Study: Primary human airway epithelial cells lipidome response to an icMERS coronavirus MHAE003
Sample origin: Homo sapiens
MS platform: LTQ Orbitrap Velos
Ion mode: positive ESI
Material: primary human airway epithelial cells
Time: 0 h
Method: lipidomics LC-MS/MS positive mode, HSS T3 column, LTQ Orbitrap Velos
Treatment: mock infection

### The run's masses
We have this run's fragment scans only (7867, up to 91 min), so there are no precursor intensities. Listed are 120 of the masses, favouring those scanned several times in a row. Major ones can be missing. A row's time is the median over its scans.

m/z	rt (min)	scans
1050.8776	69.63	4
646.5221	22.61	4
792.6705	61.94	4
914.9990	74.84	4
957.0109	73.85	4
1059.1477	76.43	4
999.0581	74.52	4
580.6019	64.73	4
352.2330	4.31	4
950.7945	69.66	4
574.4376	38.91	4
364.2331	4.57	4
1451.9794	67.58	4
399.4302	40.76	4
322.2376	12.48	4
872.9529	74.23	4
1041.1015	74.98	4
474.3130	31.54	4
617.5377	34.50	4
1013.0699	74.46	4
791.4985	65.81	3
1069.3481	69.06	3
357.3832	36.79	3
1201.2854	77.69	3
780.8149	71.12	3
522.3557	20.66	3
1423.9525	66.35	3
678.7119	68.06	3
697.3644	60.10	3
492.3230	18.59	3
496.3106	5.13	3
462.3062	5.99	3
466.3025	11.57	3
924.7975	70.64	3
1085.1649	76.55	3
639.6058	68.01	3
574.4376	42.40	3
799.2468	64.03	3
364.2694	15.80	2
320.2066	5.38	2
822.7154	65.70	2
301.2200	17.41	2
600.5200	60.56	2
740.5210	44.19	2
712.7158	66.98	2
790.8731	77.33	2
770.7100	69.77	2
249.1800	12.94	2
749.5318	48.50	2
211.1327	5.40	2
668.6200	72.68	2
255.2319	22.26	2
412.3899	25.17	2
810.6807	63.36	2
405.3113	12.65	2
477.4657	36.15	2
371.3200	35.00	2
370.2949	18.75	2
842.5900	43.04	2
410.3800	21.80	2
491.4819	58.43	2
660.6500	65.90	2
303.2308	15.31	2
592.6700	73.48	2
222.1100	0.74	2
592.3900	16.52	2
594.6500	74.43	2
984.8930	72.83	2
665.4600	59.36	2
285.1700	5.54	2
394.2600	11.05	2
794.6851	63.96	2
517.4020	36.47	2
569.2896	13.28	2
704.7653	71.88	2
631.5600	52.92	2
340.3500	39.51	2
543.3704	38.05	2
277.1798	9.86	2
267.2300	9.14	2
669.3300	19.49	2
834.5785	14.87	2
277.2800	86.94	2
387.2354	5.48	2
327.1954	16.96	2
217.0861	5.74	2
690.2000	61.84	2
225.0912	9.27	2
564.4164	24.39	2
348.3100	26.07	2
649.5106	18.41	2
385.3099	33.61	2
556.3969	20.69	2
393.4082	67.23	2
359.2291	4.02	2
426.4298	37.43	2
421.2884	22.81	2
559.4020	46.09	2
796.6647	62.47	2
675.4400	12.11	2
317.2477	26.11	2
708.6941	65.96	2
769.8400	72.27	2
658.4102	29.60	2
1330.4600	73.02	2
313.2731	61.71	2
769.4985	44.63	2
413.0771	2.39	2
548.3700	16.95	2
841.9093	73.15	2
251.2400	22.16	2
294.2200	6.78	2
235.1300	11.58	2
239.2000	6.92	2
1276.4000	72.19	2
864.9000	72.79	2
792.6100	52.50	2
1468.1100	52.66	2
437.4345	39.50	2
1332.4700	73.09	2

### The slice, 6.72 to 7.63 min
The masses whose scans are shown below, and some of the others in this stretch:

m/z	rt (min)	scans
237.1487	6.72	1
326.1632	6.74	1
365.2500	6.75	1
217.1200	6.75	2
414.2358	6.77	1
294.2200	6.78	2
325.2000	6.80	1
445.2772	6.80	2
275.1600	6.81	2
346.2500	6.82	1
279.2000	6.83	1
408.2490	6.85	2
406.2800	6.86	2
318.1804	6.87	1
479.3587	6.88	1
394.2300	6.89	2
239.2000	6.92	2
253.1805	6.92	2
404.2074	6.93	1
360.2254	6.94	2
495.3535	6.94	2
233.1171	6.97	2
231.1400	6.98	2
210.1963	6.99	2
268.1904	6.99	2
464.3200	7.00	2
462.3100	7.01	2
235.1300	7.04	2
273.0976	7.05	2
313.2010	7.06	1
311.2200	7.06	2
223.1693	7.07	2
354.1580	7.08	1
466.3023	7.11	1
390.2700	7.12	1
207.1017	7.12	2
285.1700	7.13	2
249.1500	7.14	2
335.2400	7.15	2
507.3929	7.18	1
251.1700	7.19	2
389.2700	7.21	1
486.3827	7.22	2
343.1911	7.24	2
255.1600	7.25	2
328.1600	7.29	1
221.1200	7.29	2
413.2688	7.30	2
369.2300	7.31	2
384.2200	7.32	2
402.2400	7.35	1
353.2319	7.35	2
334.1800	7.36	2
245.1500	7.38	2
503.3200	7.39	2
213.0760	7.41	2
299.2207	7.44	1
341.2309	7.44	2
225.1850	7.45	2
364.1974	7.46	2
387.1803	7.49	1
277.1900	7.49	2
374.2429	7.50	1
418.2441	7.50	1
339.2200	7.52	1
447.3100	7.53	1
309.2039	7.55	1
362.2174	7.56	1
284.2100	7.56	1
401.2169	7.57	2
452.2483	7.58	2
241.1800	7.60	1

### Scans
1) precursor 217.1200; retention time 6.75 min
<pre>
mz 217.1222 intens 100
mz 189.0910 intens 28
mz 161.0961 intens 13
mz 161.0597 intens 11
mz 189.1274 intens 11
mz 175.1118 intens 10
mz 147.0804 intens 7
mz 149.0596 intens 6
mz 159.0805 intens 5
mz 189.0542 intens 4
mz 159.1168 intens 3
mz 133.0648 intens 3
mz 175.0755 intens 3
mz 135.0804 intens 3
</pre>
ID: Likely formula C14H16O2 ([M+H]+, ion C14H17O2+). Estimated probability 0.76.
Peak formulas, by exact mass: 133.0648 = C9H9O+ loss of C5H8O; 135.0804 = C9H11O+ loss of C5H6O; 147.0804 = C10H11O+ loss of C4H6O; 149.0596 = C9H9O2+ loss of C5H8; 159.0805 = C11H11O+ loss of C3H6O; 159.1168 = C12H15+ loss of C2H2O2; 161.0597 = C10H9O2+ loss of C4H8; 161.0961 = C11H13O+ loss of C3H4O; 175.0755 = C11H11O2+ loss of C3H6; 175.1118 = C12H15O+ loss of C2H2O; 189.0910 = C12H13O2+ loss of C2H4; 189.1274 = C13H17O+ loss of CO; 217.1222 = C14H17O2+ precursor

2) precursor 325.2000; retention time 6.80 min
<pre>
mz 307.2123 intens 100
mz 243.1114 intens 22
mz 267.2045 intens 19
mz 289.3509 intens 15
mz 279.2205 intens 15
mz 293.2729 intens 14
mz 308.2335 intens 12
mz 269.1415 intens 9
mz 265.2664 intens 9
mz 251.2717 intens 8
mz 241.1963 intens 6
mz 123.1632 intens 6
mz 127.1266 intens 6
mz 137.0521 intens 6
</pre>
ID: Ion formula probably C18H29O5+. A better scan would help confirm this. Some main peaks are unassigned, so the spectrum may be mixed.

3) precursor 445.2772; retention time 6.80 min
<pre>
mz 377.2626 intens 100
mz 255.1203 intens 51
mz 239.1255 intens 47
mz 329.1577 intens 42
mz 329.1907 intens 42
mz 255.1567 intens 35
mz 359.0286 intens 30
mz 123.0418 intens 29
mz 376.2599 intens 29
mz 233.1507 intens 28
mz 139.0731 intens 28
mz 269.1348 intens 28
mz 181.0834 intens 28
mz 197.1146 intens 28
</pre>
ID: No confident formula. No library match.

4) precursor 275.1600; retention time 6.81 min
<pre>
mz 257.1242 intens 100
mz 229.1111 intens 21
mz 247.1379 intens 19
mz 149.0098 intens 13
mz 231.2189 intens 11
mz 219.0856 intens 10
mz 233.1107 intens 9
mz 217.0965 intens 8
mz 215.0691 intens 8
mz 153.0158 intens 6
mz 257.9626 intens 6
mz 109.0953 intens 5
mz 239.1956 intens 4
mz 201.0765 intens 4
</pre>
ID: Ion formula probably C15H24NaO3+. This ion alone may not settle the call. Some main peaks are unassigned, so the spectrum may be mixed.

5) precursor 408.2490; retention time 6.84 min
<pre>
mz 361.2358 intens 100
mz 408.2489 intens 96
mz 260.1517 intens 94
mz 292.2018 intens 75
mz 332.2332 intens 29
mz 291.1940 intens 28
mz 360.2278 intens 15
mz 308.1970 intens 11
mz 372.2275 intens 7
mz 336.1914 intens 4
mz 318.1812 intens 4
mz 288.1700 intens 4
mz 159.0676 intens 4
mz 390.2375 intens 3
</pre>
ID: Tentative formulas, best first: C21H34N3O5+ 0.68. The first would be C21H33N3O5 as [M+H]+. If C21H34N3O5+: assigned product ions: 372.2275 C21H30N3O3+, 360.2278 C20H30N3O3+, 336.1914 C17H26N3O4+, 332.2332 C19H30N3O2+, 308.1970 C16H26N3O3+, 292.2018 C16H26N3O2+. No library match.

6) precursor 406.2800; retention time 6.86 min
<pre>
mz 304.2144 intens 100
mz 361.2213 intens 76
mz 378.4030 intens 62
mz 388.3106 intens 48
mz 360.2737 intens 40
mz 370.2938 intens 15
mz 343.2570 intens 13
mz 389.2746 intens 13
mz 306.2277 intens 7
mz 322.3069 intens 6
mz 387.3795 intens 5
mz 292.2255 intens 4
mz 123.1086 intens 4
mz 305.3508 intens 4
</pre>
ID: Precursor loses C2H7N to 361.2213, CH2O2 to 360.2737. No confident formula. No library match.

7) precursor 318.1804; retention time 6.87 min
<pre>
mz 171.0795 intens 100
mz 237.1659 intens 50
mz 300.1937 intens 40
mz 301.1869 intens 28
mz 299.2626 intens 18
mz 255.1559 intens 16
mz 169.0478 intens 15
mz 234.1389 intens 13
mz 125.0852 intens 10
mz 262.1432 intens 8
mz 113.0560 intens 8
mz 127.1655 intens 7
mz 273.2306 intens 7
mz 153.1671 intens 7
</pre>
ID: Ion formula probably C17H24N3O3+.

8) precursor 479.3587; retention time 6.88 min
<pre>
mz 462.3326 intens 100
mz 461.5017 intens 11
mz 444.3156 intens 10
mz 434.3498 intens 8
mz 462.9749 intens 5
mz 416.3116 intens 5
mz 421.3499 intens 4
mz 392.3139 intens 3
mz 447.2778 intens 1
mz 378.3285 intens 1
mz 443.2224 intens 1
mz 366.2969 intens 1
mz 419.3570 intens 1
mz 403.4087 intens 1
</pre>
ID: Ion formula probably C26H47N4O4+. Estimated probability 0.67.
Peak formulas, by exact mass: 462.3326 = C26H44N3O4+ loss of NH3

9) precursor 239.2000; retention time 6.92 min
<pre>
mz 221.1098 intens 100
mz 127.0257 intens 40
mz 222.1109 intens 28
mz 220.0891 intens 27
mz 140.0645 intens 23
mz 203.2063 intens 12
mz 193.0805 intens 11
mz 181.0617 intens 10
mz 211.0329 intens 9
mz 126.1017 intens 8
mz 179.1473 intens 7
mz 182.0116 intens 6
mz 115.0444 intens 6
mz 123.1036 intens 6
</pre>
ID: Ion formula probably C15H27O2+. Some main peaks are unassigned, so the spectrum may be mixed.

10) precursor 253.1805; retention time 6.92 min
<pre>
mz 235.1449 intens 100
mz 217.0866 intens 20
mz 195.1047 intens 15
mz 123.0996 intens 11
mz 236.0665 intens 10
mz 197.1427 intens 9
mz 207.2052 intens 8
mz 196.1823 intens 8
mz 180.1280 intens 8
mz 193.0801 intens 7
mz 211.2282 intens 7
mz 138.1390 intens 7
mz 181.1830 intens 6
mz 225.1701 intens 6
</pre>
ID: The ion is C15H25O3+. A better scan would help confirm this. Some main peaks are unassigned, so the spectrum may be mixed.

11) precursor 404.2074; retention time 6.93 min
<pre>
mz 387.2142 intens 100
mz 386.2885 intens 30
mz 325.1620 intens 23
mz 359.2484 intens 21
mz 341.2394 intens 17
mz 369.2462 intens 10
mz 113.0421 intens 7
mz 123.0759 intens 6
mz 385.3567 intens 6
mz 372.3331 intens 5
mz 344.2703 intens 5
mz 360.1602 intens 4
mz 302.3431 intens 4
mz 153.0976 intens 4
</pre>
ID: Ion formula probably C22H30NO6+. A better scan would help confirm this. Some main peaks are unassigned, so the spectrum may be mixed.

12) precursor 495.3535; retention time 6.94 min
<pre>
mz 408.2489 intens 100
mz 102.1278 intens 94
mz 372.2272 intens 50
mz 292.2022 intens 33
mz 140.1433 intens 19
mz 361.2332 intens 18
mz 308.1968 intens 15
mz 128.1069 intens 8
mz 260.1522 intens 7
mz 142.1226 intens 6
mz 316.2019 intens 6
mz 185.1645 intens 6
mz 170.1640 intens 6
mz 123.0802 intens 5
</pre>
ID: Low-mass fragments fit 170.1640 C9H20N3+, 140.1433 C9H18N+, 102.1278 C6H16N+. Tentative formulas, best first: C26H47N4O5+ 0.09. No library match.

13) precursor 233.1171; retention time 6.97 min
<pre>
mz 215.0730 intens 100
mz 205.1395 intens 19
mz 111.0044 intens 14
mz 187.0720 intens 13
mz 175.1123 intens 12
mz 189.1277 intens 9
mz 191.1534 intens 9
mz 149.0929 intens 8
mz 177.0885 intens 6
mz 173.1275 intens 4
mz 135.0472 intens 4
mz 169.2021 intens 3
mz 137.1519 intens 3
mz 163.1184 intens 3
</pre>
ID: The ion is C14H17O3+. A better scan would help confirm this. Some main peaks are unassigned, so the spectrum may be mixed.

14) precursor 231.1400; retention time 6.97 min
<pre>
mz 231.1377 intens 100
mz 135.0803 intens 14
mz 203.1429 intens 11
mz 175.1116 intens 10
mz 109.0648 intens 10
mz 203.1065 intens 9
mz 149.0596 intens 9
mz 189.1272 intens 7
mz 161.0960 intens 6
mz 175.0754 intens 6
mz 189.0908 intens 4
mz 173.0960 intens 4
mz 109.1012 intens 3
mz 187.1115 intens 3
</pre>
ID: Likely formula C15H18O2 ([M+H]+, ion C15H19O2+). Estimated probability 0.74.
Peak formulas, by exact mass: 109.0648 = C7H9O+ loss of C8H10O; 109.1012 = C8H13+ loss of C7H6O2; 135.0803 = C9H11O+ loss of C6H8O; 149.0596 = C9H9O2+ loss of C6H10; 161.0960 = C11H13O+ loss of C4H6O; 173.0960 = C12H13O+ loss of C3H6O; 175.0754 = C11H11O2+ loss of C4H8; 175.1116 = C12H15O+ loss of C3H4O; 187.1115 = C13H15O+ loss of C2H4O; 189.0908 = C12H13O2+ loss of C3H6; 189.1272 = C13H17O+ loss of C2H2O; 203.1065 = C13H15O2+ loss of C2H4; 203.1429 = C14H19O+ loss of CO; 231.1377 = C15H19O2+ precursor

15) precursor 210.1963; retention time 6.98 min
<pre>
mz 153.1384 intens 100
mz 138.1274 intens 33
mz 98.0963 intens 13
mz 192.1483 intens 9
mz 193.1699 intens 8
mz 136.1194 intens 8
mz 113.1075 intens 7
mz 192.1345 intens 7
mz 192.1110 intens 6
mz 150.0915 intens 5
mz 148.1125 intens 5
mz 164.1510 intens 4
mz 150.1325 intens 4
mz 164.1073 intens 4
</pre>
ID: Likely formula C12H23N3 ([M+H]+, ion C12H24N3+). Estimated probability 0.82.
Peak formulas, by exact mass: 98.0963 = C6H12N+ loss of C6H12N2; 113.1075 = C6H13N2+ loss of C6H11N; 138.1274 = C9H16N+ loss of C3H8N2; 153.1384 = C9H17N2+ loss of C3H7N; 193.1699 = C12H21N2+ loss of NH3

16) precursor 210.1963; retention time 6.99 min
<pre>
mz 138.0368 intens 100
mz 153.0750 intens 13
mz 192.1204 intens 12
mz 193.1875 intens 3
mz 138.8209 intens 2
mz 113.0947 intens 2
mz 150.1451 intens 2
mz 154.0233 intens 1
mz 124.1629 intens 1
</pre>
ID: The ion is C12H24N3+. A better scan would help confirm this. Some main peaks are unassigned, so the spectrum may be mixed.

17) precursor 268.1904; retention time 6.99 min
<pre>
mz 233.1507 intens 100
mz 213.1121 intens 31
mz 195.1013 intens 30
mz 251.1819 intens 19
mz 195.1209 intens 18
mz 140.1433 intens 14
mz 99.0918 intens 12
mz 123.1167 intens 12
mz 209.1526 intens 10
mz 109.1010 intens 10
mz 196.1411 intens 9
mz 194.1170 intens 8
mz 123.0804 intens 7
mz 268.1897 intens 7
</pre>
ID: The ion is C15H26NO3+. A better scan would help confirm this.

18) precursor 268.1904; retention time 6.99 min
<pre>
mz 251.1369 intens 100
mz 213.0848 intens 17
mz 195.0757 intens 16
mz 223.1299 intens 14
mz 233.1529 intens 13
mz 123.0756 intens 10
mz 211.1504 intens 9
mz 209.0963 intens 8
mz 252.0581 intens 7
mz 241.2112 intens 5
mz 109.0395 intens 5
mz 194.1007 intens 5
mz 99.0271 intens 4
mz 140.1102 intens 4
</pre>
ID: Ion formula probably C15H26NO3+. Some main peaks are unassigned, so the spectrum may be mixed.

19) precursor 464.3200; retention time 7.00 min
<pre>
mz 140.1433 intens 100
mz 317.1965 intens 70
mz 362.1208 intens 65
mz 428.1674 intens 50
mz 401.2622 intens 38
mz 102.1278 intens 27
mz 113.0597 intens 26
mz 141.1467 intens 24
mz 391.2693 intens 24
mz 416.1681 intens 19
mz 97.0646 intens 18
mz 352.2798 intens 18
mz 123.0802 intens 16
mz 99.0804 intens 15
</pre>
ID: Low-mass fragments fit 140.1433 C9H18N+, 102.1278 C6H16N+. No confident formula. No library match.

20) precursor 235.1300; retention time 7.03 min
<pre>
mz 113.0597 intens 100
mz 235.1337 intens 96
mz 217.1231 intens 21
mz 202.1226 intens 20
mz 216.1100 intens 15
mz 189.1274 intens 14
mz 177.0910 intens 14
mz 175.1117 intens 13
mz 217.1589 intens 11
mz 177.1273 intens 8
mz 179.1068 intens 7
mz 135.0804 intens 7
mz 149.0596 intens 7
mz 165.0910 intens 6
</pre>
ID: Ion formula probably C14H19O3+. Estimated probability 0.84.
Peak formulas, by exact mass: 113.0597 = C6H9O2+ loss of C8H10O; 135.0804 = C9H11O+ loss of C5H8O2; 149.0596 = C9H9O2+ loss of C5H10O; 165.0910 = C10H13O2+ loss of C4H6O; 175.1117 = C12H15O+ loss of C2H4O2; 177.0910 = C11H13O2+ loss of C3H6O; 177.1273 = C12H17O+ loss of C2H2O2; 179.1068 = C11H15O2+ loss of C3H4O; 189.1274 = C13H17O+ loss of CH2O2; 217.1231 = C14H17O2+ loss of H2O; 235.1337 = C14H19O3+ precursor

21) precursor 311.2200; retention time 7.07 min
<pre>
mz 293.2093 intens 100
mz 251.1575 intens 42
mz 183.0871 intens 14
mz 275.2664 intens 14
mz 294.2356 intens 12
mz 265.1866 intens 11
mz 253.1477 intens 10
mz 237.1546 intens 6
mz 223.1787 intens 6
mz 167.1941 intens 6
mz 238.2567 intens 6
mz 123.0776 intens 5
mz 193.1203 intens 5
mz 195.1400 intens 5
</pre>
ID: Ion formula probably C18H31O4+. A better scan would help confirm this. Some main peaks are unassigned, so the spectrum may be mixed.

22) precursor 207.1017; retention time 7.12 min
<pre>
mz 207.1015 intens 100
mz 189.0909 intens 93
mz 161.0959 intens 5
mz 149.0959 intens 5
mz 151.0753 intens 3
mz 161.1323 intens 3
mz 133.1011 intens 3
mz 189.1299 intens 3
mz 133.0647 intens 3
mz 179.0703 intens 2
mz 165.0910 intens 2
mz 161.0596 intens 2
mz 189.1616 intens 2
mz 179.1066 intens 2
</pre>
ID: The ion is C12H15O3+. Estimated probability 1.00.
Peak formulas, by exact mass: 149.0959 = C10H13O+ loss of C2H2O2; 161.0959 = C11H13O+ loss of CH2O2; 189.0909 = C12H13O2+ loss of H2O; 207.1015 = C12H15O3+ precursor

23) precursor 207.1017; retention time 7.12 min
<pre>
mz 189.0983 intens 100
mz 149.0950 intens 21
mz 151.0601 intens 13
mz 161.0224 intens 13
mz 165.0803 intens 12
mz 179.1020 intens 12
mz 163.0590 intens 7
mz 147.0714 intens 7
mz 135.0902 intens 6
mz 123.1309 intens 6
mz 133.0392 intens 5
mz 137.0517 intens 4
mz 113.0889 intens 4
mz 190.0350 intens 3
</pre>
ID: The ion is C12H15O3+. A better scan would help confirm this. Some main peaks are unassigned, so the spectrum may be mixed.

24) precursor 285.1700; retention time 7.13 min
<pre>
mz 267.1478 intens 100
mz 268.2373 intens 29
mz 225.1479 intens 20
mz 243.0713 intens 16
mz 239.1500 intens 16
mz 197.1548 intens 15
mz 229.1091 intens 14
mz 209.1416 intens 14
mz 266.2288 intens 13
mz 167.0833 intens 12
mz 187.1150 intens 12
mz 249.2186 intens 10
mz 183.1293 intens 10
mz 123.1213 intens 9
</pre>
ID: Precursor loses C4H8 to 229.1091, C2H4O2 to 225.1479. No confident formula. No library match.

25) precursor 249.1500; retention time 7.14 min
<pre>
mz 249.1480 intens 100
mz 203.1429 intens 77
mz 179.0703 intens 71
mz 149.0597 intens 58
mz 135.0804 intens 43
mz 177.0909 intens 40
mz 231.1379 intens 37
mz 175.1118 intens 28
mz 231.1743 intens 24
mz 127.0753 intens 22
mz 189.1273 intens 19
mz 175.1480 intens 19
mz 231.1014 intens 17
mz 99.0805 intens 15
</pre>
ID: Likely formula C15H20O3 ([M+H]+, ion C15H21O3+). Estimated probability 0.71.
Peak formulas, by exact mass: 99.0805 = C6H11O+ loss of C9H10O2; 127.0753 = C7H11O2+ loss of C8H10O; 135.0804 = C9H11O+ loss of C6H10O2; 149.0597 = C9H9O2+ loss of C6H12O; 175.1118 = C12H15O+ loss of C3H6O2; 175.1480 = C13H19+ loss of C2H2O3; 177.0909 = C11H13O2+ loss of C4H8O; 179.0703 = C10H11O3+ loss of C5H10; 189.1273 = C13H17O+ loss of C2H4O2; 203.1429 = C14H19O+ loss of CH2O2; 231.1379 = C15H19O2+ loss of H2O; 249.1480 = C15H21O3+ precursor

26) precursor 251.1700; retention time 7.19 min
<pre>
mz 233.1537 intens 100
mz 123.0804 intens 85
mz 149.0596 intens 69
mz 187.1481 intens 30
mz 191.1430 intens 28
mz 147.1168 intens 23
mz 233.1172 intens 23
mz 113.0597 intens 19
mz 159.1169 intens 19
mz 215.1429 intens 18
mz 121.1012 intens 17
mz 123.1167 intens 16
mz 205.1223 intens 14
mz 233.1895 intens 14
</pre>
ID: No confident formula. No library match.

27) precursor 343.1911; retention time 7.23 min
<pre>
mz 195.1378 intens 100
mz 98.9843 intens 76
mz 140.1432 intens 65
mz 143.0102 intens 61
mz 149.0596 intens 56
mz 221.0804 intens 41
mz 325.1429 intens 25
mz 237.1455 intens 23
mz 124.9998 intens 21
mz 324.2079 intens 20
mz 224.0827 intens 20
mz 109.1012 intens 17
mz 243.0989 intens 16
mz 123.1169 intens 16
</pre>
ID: Low-mass fragments fit 140.1432 C9H18N+, 123.1169 C9H15+, 109.1012 C8H13+. No confident formula. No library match.

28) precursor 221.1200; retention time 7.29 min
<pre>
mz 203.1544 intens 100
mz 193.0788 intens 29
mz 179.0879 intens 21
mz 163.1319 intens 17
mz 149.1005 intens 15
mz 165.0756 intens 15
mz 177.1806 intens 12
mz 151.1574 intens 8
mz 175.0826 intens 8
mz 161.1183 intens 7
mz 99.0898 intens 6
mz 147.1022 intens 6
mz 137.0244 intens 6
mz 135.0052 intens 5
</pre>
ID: Low-mass fragments fit 163.1319 C8H19O3+, 147.1022 C7H15O3+. No confident formula. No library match.

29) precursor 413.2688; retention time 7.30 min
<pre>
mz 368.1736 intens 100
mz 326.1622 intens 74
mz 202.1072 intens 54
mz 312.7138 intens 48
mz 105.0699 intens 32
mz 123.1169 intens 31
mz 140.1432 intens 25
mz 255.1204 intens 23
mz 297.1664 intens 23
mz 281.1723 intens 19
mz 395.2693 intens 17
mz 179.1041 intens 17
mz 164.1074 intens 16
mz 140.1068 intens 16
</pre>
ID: Low-mass fragments fit 140.1432 C9H18N+, 123.1169 C9H15+, 105.0699 C8H9+. No confident formula. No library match.

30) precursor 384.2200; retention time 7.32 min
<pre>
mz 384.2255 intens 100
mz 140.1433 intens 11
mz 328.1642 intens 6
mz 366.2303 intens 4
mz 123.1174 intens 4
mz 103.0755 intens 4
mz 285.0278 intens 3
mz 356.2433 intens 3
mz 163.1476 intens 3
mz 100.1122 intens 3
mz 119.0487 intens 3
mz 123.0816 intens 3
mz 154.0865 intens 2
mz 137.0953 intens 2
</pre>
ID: Low-mass fragments fit 163.1476 C12H19+, 140.1433 C9H18N+, 123.1174 C9H15+, 123.0816 C8H11O+, 100.1122 C6H14N+. No confident formula. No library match.

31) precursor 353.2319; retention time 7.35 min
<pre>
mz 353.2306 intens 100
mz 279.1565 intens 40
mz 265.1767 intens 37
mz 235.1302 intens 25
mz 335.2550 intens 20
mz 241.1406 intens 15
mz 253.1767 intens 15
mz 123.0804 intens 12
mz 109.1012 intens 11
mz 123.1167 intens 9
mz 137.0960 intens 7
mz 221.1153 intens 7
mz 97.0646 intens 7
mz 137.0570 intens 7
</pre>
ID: Ion formula probably C20H33O5+. The call may need more than this one scan.

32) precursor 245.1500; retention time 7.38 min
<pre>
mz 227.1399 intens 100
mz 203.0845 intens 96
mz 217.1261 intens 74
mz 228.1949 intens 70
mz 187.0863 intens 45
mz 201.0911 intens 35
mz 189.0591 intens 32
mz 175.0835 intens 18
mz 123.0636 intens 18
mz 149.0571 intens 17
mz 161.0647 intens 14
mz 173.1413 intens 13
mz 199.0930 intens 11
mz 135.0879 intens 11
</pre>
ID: Precursor loses H2O to 227.1399. No confident formula. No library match.

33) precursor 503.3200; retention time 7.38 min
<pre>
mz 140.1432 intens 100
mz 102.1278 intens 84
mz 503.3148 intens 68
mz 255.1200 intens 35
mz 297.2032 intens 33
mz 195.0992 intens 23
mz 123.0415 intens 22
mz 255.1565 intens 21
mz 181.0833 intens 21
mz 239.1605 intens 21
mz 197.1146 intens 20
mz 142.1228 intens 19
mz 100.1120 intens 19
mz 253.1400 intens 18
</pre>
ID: Low-mass fragments fit 140.1432 C9H18N+, 102.1278 C6H16N+, 100.1120 C6H14N+. No confident formula. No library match.

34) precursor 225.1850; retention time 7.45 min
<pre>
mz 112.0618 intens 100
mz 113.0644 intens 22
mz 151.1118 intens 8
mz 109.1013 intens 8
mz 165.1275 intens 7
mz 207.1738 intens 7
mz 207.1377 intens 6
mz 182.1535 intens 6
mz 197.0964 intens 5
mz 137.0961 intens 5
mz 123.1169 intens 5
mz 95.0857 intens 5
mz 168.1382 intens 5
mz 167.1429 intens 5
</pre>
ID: Ion formula probably C14H25O2+. Some main peaks are unassigned, so the spectrum may be mixed.

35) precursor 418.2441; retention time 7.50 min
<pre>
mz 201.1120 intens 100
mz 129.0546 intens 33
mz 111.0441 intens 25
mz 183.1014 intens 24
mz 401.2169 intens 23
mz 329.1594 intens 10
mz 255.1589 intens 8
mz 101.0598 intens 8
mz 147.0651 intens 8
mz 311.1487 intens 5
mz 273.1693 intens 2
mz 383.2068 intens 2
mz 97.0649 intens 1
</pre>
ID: The ion is C20H36NO8+. Estimated probability 1.00.
Peak formulas, by exact mass: 101.0598 = C5H9O2+; 111.0441 = C6H7O2+; 129.0546 = C6H9O3+; 147.0651 = C6H11O4+; 183.1014 = C10H15O3+; 201.1120 = C10H17O4+; 255.1589 = C14H23O4+ loss of C6H13NO4; 329.1594 = C16H25O7+ loss of C4H11NO; 401.2169 = C20H33O8+ loss of NH3

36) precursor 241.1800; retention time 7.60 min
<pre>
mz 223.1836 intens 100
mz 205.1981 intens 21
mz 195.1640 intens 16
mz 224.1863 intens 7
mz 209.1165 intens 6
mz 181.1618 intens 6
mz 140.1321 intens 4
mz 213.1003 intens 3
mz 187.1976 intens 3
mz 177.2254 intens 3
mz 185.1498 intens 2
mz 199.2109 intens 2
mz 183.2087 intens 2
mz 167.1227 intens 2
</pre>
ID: Ion formula probably C14H25O3+. A better scan would help confirm this. Some main peaks are unassigned, so the spectrum may be mixed.

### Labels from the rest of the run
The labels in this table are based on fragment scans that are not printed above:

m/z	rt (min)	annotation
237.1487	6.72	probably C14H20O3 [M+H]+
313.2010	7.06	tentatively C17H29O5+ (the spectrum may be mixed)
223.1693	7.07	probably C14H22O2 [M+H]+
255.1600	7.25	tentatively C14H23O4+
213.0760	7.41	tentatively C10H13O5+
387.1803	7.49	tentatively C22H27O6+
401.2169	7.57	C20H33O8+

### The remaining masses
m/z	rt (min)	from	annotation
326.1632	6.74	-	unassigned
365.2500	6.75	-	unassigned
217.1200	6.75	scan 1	probably C14H16O2 [M+H]+
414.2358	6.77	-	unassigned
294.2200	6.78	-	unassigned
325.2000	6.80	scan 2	tentatively C18H29O5+ (the spectrum may be mixed)
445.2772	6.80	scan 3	unassigned
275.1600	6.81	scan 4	tentatively C15H24NaO3+ (the spectrum may be mixed)
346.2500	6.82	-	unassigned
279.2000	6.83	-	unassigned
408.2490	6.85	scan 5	unassigned
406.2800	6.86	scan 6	unassigned
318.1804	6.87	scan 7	tentatively C17H24N3O3+
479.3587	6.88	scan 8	tentatively C26H47N4O4+
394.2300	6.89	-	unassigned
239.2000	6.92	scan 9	tentatively C15H27O2+ (the spectrum may be mixed)
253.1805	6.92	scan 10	probably C15H25O3+ (the spectrum may be mixed)
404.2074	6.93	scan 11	tentatively C22H30NO6+ (the spectrum may be mixed)
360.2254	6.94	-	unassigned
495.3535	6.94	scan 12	unassigned
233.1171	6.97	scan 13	probably C14H17O3+ (the spectrum may be mixed)
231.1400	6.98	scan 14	probably C15H18O2 [M+H]+
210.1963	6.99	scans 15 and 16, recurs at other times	probably C12H23N3 [M+H]+ (perhaps background, or a peak's tail)
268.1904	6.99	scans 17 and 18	probably C15H26NO3+
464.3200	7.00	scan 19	unassigned
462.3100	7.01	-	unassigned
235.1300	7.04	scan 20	tentatively C14H19O3+
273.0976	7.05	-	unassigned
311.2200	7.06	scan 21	tentatively C18H31O4+ (the spectrum may be mixed)
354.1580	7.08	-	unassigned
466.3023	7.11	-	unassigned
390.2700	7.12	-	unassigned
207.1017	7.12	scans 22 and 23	C12H15O3+
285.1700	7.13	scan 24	unassigned
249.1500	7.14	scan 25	probably C15H20O3 [M+H]+
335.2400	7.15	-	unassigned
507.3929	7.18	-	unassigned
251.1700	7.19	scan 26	unassigned
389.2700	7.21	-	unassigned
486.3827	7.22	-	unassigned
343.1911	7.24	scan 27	unassigned
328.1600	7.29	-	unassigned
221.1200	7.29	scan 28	unassigned
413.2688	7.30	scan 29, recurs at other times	unassigned (perhaps background, or a peak's tail)
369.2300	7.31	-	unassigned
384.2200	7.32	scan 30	unassigned
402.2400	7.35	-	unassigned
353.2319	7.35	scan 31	tentatively C20H33O5+
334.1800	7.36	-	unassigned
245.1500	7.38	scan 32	unassigned
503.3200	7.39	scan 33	unassigned
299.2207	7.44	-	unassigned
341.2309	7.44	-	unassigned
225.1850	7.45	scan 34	tentatively C14H25O2+ (the spectrum may be mixed)
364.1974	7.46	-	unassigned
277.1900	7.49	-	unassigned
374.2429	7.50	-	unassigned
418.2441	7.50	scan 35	C20H36NO8+
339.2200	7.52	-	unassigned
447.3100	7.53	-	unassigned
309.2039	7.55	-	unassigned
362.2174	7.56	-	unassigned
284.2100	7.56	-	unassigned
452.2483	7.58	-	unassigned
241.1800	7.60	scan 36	tentatively C14H25O3+ (the spectrum may be mixed)